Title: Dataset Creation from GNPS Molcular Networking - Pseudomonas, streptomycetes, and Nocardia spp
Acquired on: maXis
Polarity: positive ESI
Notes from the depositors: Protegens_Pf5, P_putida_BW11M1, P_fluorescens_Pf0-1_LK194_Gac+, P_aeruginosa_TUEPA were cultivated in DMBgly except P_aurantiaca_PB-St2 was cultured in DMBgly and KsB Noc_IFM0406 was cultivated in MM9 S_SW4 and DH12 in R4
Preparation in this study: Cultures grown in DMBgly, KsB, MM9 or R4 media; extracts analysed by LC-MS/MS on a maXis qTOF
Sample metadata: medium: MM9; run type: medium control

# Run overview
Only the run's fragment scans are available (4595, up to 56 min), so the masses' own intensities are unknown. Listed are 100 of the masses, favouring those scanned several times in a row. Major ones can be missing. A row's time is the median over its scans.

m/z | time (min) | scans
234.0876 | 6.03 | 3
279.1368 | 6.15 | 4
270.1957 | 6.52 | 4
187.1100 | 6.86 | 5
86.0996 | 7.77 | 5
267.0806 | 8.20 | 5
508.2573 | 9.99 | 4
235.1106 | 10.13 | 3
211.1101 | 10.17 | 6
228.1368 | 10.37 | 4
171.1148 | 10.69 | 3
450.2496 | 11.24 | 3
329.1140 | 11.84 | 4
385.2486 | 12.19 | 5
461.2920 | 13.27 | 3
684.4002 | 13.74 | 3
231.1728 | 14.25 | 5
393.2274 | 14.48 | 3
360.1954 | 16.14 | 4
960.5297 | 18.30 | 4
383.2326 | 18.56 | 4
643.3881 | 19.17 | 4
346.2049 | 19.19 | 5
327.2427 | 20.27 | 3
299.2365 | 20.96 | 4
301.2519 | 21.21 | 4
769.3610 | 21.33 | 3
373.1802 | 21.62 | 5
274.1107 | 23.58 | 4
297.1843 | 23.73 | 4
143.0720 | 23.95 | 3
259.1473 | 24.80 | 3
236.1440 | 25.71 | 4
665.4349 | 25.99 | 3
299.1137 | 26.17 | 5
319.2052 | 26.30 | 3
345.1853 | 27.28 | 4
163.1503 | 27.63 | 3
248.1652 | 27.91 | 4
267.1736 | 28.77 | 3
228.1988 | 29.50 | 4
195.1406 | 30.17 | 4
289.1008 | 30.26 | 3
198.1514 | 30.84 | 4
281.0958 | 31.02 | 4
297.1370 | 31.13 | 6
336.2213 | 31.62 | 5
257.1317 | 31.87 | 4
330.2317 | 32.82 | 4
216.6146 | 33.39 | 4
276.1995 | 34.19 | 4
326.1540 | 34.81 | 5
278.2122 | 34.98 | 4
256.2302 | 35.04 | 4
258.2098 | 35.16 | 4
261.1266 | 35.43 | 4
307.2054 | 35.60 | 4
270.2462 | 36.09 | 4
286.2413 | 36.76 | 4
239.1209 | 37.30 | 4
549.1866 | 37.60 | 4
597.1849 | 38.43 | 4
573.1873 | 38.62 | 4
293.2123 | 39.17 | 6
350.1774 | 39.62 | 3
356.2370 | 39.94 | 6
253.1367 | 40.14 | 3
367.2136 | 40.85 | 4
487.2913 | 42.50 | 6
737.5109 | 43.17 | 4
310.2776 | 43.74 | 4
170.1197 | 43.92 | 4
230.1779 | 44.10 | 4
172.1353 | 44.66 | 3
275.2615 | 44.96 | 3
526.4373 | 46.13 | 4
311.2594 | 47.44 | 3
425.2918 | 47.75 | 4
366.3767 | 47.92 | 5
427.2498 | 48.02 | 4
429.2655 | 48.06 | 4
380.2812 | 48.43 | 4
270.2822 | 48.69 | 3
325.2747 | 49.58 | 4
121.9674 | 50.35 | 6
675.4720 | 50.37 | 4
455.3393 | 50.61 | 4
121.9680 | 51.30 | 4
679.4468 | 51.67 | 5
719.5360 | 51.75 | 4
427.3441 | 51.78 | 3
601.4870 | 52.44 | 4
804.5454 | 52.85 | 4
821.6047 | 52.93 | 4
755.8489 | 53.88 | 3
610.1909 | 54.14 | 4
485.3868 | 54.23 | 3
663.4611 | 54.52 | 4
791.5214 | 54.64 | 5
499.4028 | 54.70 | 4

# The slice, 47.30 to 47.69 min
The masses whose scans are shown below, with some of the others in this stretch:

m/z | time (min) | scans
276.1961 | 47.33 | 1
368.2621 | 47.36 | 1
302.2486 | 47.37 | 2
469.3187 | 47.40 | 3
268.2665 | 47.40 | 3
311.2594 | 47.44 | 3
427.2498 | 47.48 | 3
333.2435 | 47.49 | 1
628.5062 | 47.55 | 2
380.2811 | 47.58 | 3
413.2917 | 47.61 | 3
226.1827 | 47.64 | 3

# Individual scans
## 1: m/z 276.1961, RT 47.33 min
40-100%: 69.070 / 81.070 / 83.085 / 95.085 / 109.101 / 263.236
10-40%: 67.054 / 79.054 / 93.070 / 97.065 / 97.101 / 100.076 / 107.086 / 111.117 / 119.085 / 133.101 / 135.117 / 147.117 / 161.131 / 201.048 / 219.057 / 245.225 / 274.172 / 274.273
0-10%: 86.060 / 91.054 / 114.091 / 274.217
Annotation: Formula only (level 4): C15H27NO2, [M+Na]+.
Peak formulas, by exact mass: 67.054: C5H7+; 69.070: C5H9+; 79.054: C6H7+; 81.070: C6H9+; 83.085: C6H11+; 86.060: C4H8NO+; 91.054: C7H7+; 93.070: C7H9+; 95.085: C7H11+; 97.065: C6H9O+; 97.101: C7H13+; 100.076: C5H10NO+; 107.086: C8H11+; 109.101: C8H13+; 111.117: C8H15+; 114.091: C6H12NO+; 119.085: C9H11+; 133.101: C10H13+; 135.117: C10H15+; 147.117: C11H15+

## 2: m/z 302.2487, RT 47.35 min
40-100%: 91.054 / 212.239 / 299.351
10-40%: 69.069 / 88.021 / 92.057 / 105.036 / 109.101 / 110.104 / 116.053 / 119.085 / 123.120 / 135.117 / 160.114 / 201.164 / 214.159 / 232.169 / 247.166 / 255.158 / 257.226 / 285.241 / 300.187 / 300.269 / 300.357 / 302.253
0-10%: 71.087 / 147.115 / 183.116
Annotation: Composition C18H33NNaO+; not identified further. Another ion of the same compound would help confirm this.

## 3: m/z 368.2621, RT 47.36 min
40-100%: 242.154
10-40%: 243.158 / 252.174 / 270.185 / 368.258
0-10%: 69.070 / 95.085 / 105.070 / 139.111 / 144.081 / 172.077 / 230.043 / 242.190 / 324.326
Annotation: Ion formula probably C24H34NO2+. Confidence 0.82.
Peak formulas, by exact mass: 105.070: C8H9+; 144.081: C10H10N+; 242.154: C16H20NO+; 242.190: C17H24N+; 252.174: C18H22N+; 270.185: C18H24NO+ loss of C6H10O; 368.258: C24H34NO2+ (precursor)

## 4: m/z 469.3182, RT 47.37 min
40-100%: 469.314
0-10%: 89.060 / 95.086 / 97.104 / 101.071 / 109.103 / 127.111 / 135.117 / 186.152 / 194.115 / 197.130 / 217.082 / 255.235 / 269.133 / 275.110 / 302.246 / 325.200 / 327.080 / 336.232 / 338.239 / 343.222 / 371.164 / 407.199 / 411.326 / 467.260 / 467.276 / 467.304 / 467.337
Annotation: Low-mass fragments fit 135.117 C10H15+, 101.071 C4H9N2O+, 95.086 C7H11+, 89.060 C4H9O2+.

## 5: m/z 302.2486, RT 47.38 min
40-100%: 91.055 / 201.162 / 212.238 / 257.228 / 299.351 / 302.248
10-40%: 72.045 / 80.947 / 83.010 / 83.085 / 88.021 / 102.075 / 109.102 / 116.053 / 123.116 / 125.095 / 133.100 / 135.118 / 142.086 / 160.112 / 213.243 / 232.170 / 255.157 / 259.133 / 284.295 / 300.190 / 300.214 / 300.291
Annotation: Ion formula probably C18H33NNaO+.

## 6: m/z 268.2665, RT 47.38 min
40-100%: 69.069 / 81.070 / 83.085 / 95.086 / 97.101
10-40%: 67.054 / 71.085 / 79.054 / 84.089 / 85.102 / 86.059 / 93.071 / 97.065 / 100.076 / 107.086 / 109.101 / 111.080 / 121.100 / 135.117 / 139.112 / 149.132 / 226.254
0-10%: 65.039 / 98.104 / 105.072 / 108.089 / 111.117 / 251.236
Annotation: Composition C17H34NO+; not identified further. Confidence 1.00.
Peak formulas, by exact mass: 65.039: C5H5+; 67.054: C5H7+; 69.069: C5H9+; 71.085: C5H11+; 79.054: C6H7+; 81.070: C6H9+; 83.085: C6H11+; 85.102: C6H13+; 86.059: C4H8NO+; 93.071: C7H9+; 95.086: C7H11+; 97.065: C6H9O+; 97.101: C7H13+; 100.076: C5H10NO+; 107.086: C8H11+; 109.101: C8H13+; 111.080: C7H11O+; 111.117: C8H15+; 121.100: C9H13+; 135.117: C10H15+; 139.112: C9H15O+; 226.254: C15H32N+ loss of C2H2O

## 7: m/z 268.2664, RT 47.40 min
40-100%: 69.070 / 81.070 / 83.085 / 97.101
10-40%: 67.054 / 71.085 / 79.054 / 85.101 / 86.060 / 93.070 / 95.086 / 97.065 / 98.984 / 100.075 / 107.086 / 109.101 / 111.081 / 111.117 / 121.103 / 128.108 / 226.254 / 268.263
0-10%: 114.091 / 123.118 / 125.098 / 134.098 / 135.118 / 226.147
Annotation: Composition C17H34NO+; not identified further. Confidence 1.00.
Peak formulas, by exact mass: 67.054: C5H7+; 69.070: C5H9+; 71.085: C5H11+; 79.054: C6H7+; 81.070: C6H9+; 83.085: C6H11+; 85.101: C6H13+; 86.060: C4H8NO+; 93.070: C7H9+; 95.086: C7H11+; 97.065: C6H9O+; 97.101: C7H13+; 107.086: C8H11+; 109.101: C8H13+; 111.081: C7H11O+; 111.117: C8H15+; 114.091: C6H12NO+; 123.118: C9H15+; 128.108: C7H14NO+; 226.254: C15H32N+ loss of C2H2O; 268.263: C17H34NO+ (precursor)

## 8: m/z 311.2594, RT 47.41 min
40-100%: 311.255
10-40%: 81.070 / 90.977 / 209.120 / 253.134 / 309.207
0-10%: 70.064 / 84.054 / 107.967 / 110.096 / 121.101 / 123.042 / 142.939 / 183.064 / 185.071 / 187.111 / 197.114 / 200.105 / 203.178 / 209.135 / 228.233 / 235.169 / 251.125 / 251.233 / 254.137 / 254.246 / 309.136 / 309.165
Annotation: Low-mass fragments fit 121.101 C9H13+, 110.096 C7H12N+, 81.070 C6H9+.

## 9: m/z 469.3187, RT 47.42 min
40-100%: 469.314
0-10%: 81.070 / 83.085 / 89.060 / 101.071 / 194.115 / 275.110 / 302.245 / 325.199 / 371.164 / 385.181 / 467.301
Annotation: Ranked ion formulas (unconfirmed): C24H46NaO7+, score 0.12. Low-mass fragments fit 101.071 C4H9N2O+, 89.060 C4H9O2+, 83.085 C6H11+, 81.070 C6H9+.

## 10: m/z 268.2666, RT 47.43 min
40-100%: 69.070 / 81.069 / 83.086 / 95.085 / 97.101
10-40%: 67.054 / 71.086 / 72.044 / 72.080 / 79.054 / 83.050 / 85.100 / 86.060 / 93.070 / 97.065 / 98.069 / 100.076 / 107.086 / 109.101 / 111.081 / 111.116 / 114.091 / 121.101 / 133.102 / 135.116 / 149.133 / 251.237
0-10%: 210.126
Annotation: Composition C17H34NO+; not identified further. Confidence 1.00.
Peak formulas, by exact mass: 67.054: C5H7+; 69.070: C5H9+; 71.086: C5H11+; 72.044: C3H6NO+; 72.080: C4H10N+; 79.054: C6H7+; 81.069: C6H9+; 83.086: C6H11+; 86.060: C4H8NO+; 93.070: C7H9+; 95.085: C7H11+; 97.065: C6H9O+; 97.101: C7H13+; 100.076: C5H10NO+; 107.086: C8H11+; 109.101: C8H13+; 111.081: C7H11O+; 111.116: C8H15+; 114.091: C6H12NO+; 121.101: C9H13+; 133.102: C10H13+; 135.116: C10H15+; 251.237: C17H31O+ loss of NH3

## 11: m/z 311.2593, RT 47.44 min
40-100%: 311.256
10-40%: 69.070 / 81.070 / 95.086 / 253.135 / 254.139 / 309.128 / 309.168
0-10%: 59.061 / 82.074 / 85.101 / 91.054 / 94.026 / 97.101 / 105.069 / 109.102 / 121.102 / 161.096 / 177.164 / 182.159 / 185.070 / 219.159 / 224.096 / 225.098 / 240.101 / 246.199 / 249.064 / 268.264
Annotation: Low-mass fragments fit 97.101 C7H13+, 85.101 C6H13+, 81.070 C6H9+, 69.070 C5H9+.

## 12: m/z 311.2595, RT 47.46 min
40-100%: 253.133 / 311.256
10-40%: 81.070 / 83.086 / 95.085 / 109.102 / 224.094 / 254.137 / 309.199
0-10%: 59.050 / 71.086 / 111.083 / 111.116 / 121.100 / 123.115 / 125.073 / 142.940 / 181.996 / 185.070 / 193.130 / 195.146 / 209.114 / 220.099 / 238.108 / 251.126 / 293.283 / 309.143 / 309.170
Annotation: Low-mass fragments fit 109.102 C8H13+, 83.086 C6H11+, 81.070 C6H9+, 71.086 C5H11+, 59.050 C3H7O+.

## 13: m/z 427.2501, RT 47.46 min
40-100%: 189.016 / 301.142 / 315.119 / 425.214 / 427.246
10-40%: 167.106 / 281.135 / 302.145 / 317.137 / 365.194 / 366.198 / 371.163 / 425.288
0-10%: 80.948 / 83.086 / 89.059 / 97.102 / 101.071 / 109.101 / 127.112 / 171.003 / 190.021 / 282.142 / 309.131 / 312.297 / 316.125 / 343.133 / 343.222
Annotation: Low-mass fragments fit 127.112 C8H15O+, 109.101 C8H13+, 101.071 C4H9N2O+, 83.086 C6H11+.

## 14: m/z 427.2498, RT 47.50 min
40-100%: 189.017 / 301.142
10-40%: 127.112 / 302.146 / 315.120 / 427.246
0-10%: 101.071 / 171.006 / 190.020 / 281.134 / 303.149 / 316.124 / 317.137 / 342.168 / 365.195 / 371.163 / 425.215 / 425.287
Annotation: Ranked ion formulas (unconfirmed): C24H36NaO5+, score 0.34. Low-mass fragments fit 127.112 C8H15O+.

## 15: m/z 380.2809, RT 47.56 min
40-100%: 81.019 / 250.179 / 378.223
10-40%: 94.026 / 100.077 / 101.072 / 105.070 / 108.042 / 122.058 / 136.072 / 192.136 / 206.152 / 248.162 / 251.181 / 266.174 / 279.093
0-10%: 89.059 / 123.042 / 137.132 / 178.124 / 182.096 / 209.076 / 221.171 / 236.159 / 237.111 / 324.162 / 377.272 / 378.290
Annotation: C20H39NNaO4+; most likely C20H39NO4 as [M+Na]+. No structure assigned. Confidence 0.84.
Peak formulas, by exact mass: 94.026: C3H5NNaO+; 105.070: C8H9+; 108.042: C4H7NNaO+; 122.058: C5H9NNaO+; 123.042: C5H8NaO2+; 136.072: C6H11NNaO+; 192.136: C10H19NNaO+; 206.152: C11H21NNaO+; 237.111: C11H18NaO4+; 248.162: C13H23NNaO2+; 250.179: C13H25NNaO2+; 266.174: C13H25NNaO3+

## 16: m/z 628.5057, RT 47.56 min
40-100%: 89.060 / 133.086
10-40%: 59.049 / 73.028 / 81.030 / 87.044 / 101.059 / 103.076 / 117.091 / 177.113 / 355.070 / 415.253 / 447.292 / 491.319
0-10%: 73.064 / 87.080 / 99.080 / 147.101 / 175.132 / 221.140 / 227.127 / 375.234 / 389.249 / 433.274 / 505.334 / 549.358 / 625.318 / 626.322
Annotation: C32H70NO10+; most likely C32H66O10 as [M+NH4]+. No structure assigned. Confidence 0.75.
Peak formulas, by exact mass: 59.049: C3H7O+; 73.028: C3H5O2+; 73.064: C4H9O+; 87.044: C4H7O2+; 87.080: C5H11O+; 89.060: C4H9O2+; 99.080: C6H11O+; 101.059: C5H9O2+; 103.076: C5H11O2+; 117.091: C6H13O2+; 133.086: C6H13O3+; 147.101: C7H15O3+; 175.132: C9H19O3+; 177.113: C8H17O4+; 227.127: C12H19O4+
Chance of each structure for C32H66O10 [M+NH4]+: CCCCCCCCCCCCCCOCCOCCOCCOCCOCCOCCOCCOCCOCCO (0.38); CCCCCCCCCCCCOCCCCOCCOCCOCCOCCOCCOCCOCCOCCO (0.04); none of these (0.58)

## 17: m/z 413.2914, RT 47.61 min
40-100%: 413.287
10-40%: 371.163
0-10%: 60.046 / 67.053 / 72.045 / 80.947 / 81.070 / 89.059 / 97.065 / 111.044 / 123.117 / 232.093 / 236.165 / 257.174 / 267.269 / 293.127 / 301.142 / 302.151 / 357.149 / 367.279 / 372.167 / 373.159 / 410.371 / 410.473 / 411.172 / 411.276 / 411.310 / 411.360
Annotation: Low-mass fragments fit 123.117 C9H15+, 111.044 C6H7O2+, 97.065 C6H9O+, 89.059 C4H9O2+, 81.070 C6H9+.

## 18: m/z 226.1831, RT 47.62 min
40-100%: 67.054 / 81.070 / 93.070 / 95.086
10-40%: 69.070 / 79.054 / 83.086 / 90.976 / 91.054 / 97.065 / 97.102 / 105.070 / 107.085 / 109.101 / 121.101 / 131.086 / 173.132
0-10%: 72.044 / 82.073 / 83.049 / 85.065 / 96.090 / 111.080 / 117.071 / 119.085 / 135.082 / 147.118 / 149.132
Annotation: Composition C13H24NO2+; not identified further. Confidence 1.00.
Peak formulas, by exact mass: 67.054: C5H7+; 69.070: C5H9+; 72.044: C3H6NO+; 79.054: C6H7+; 81.070: C6H9+; 83.049: C5H7O+; 83.086: C6H11+; 85.065: C5H9O+; 91.054: C7H7+; 93.070: C7H9+; 95.086: C7H11+; 97.065: C6H9O+; 97.102: C7H13+; 105.070: C8H9+; 107.085: C8H11+; 109.101: C8H13+; 111.080: C7H11O+; 117.071: C9H9+; 121.101: C9H13+; 131.086: C10H11+; 149.132: C11H17+ loss of C2H7NO2; 173.132: C13H17+ loss of 2 H2O + NH3

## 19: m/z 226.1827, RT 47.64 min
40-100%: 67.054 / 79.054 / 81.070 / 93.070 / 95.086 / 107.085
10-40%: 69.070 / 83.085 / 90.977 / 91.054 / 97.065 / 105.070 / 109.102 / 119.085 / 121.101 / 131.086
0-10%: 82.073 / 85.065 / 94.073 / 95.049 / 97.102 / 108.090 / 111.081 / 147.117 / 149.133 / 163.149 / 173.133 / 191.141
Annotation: Composition C13H24NO2+; not identified further. Confidence 0.99.
Peak formulas, by exact mass: 67.054: C5H7+; 69.070: C5H9+; 79.054: C6H7+; 81.070: C6H9+; 83.085: C6H11+; 85.065: C5H9O+; 91.054: C7H7+; 93.070: C7H9+; 95.049: C6H7O+; 95.086: C7H11+; 97.065: C6H9O+; 97.102: C7H13+; 105.070: C8H9+; 107.085: C8H11+; 109.102: C8H13+; 111.081: C7H11O+; 119.085: C9H11+; 121.101: C9H13+; 131.086: C10H11+; 147.117: C11H15+; 149.133: C11H17+ loss of C2H7NO2; 173.133: C13H17+ loss of 2 H2O + NH3

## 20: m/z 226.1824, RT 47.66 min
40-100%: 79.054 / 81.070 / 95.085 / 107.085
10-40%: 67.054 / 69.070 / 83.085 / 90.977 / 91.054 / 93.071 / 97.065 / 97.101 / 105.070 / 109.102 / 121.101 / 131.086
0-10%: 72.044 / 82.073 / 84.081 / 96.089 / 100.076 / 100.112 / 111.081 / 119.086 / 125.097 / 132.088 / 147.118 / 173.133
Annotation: Level 3: related to the [M+H-H2O]+ ion of Brassylic acid, O=C(O)CCCCCCCCCCCC(=O)O, with +HN -O (-0.9840 Da). That gives C13H24NO2+. Treat the relationship as a lead only.
Peak formulas, by exact mass: 79.054: C6H7+; 81.070: C6H9+; 83.085: C6H11+; 84.081: C5H10N+; 91.054: C7H7+; 93.071: C7H9+; 95.085: C7H11+; 97.065: C6H9O+; 97.101: C7H13+; 100.076: C5H10NO+; 105.070: C8H9+; 107.085: C8H11+; 109.102: C8H13+; 111.081: C7H11O+; 119.086: C9H11+; 121.101: C9H13+; 125.097: C8H13O+; 131.086: C10H11+; 147.118: C11H15+; 173.133: C13H17+ loss of 2 H2O + NH3

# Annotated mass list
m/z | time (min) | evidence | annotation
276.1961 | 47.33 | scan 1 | probably C15H27NO2 [M+Na]+
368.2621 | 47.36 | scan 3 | tentatively C24H34NO2+
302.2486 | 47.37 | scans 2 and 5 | probably C18H33NNaO+
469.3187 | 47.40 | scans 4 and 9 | no label
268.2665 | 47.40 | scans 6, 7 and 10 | C17H34NO+
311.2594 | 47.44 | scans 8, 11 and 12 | no label
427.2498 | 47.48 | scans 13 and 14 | no label
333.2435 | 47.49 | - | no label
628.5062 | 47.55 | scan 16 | probably C32H66O10 [M+NH4]+
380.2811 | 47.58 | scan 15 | probably C20H39NO4 [M+Na]+
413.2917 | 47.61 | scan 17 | no label
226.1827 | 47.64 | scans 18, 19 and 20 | C13H24NO2+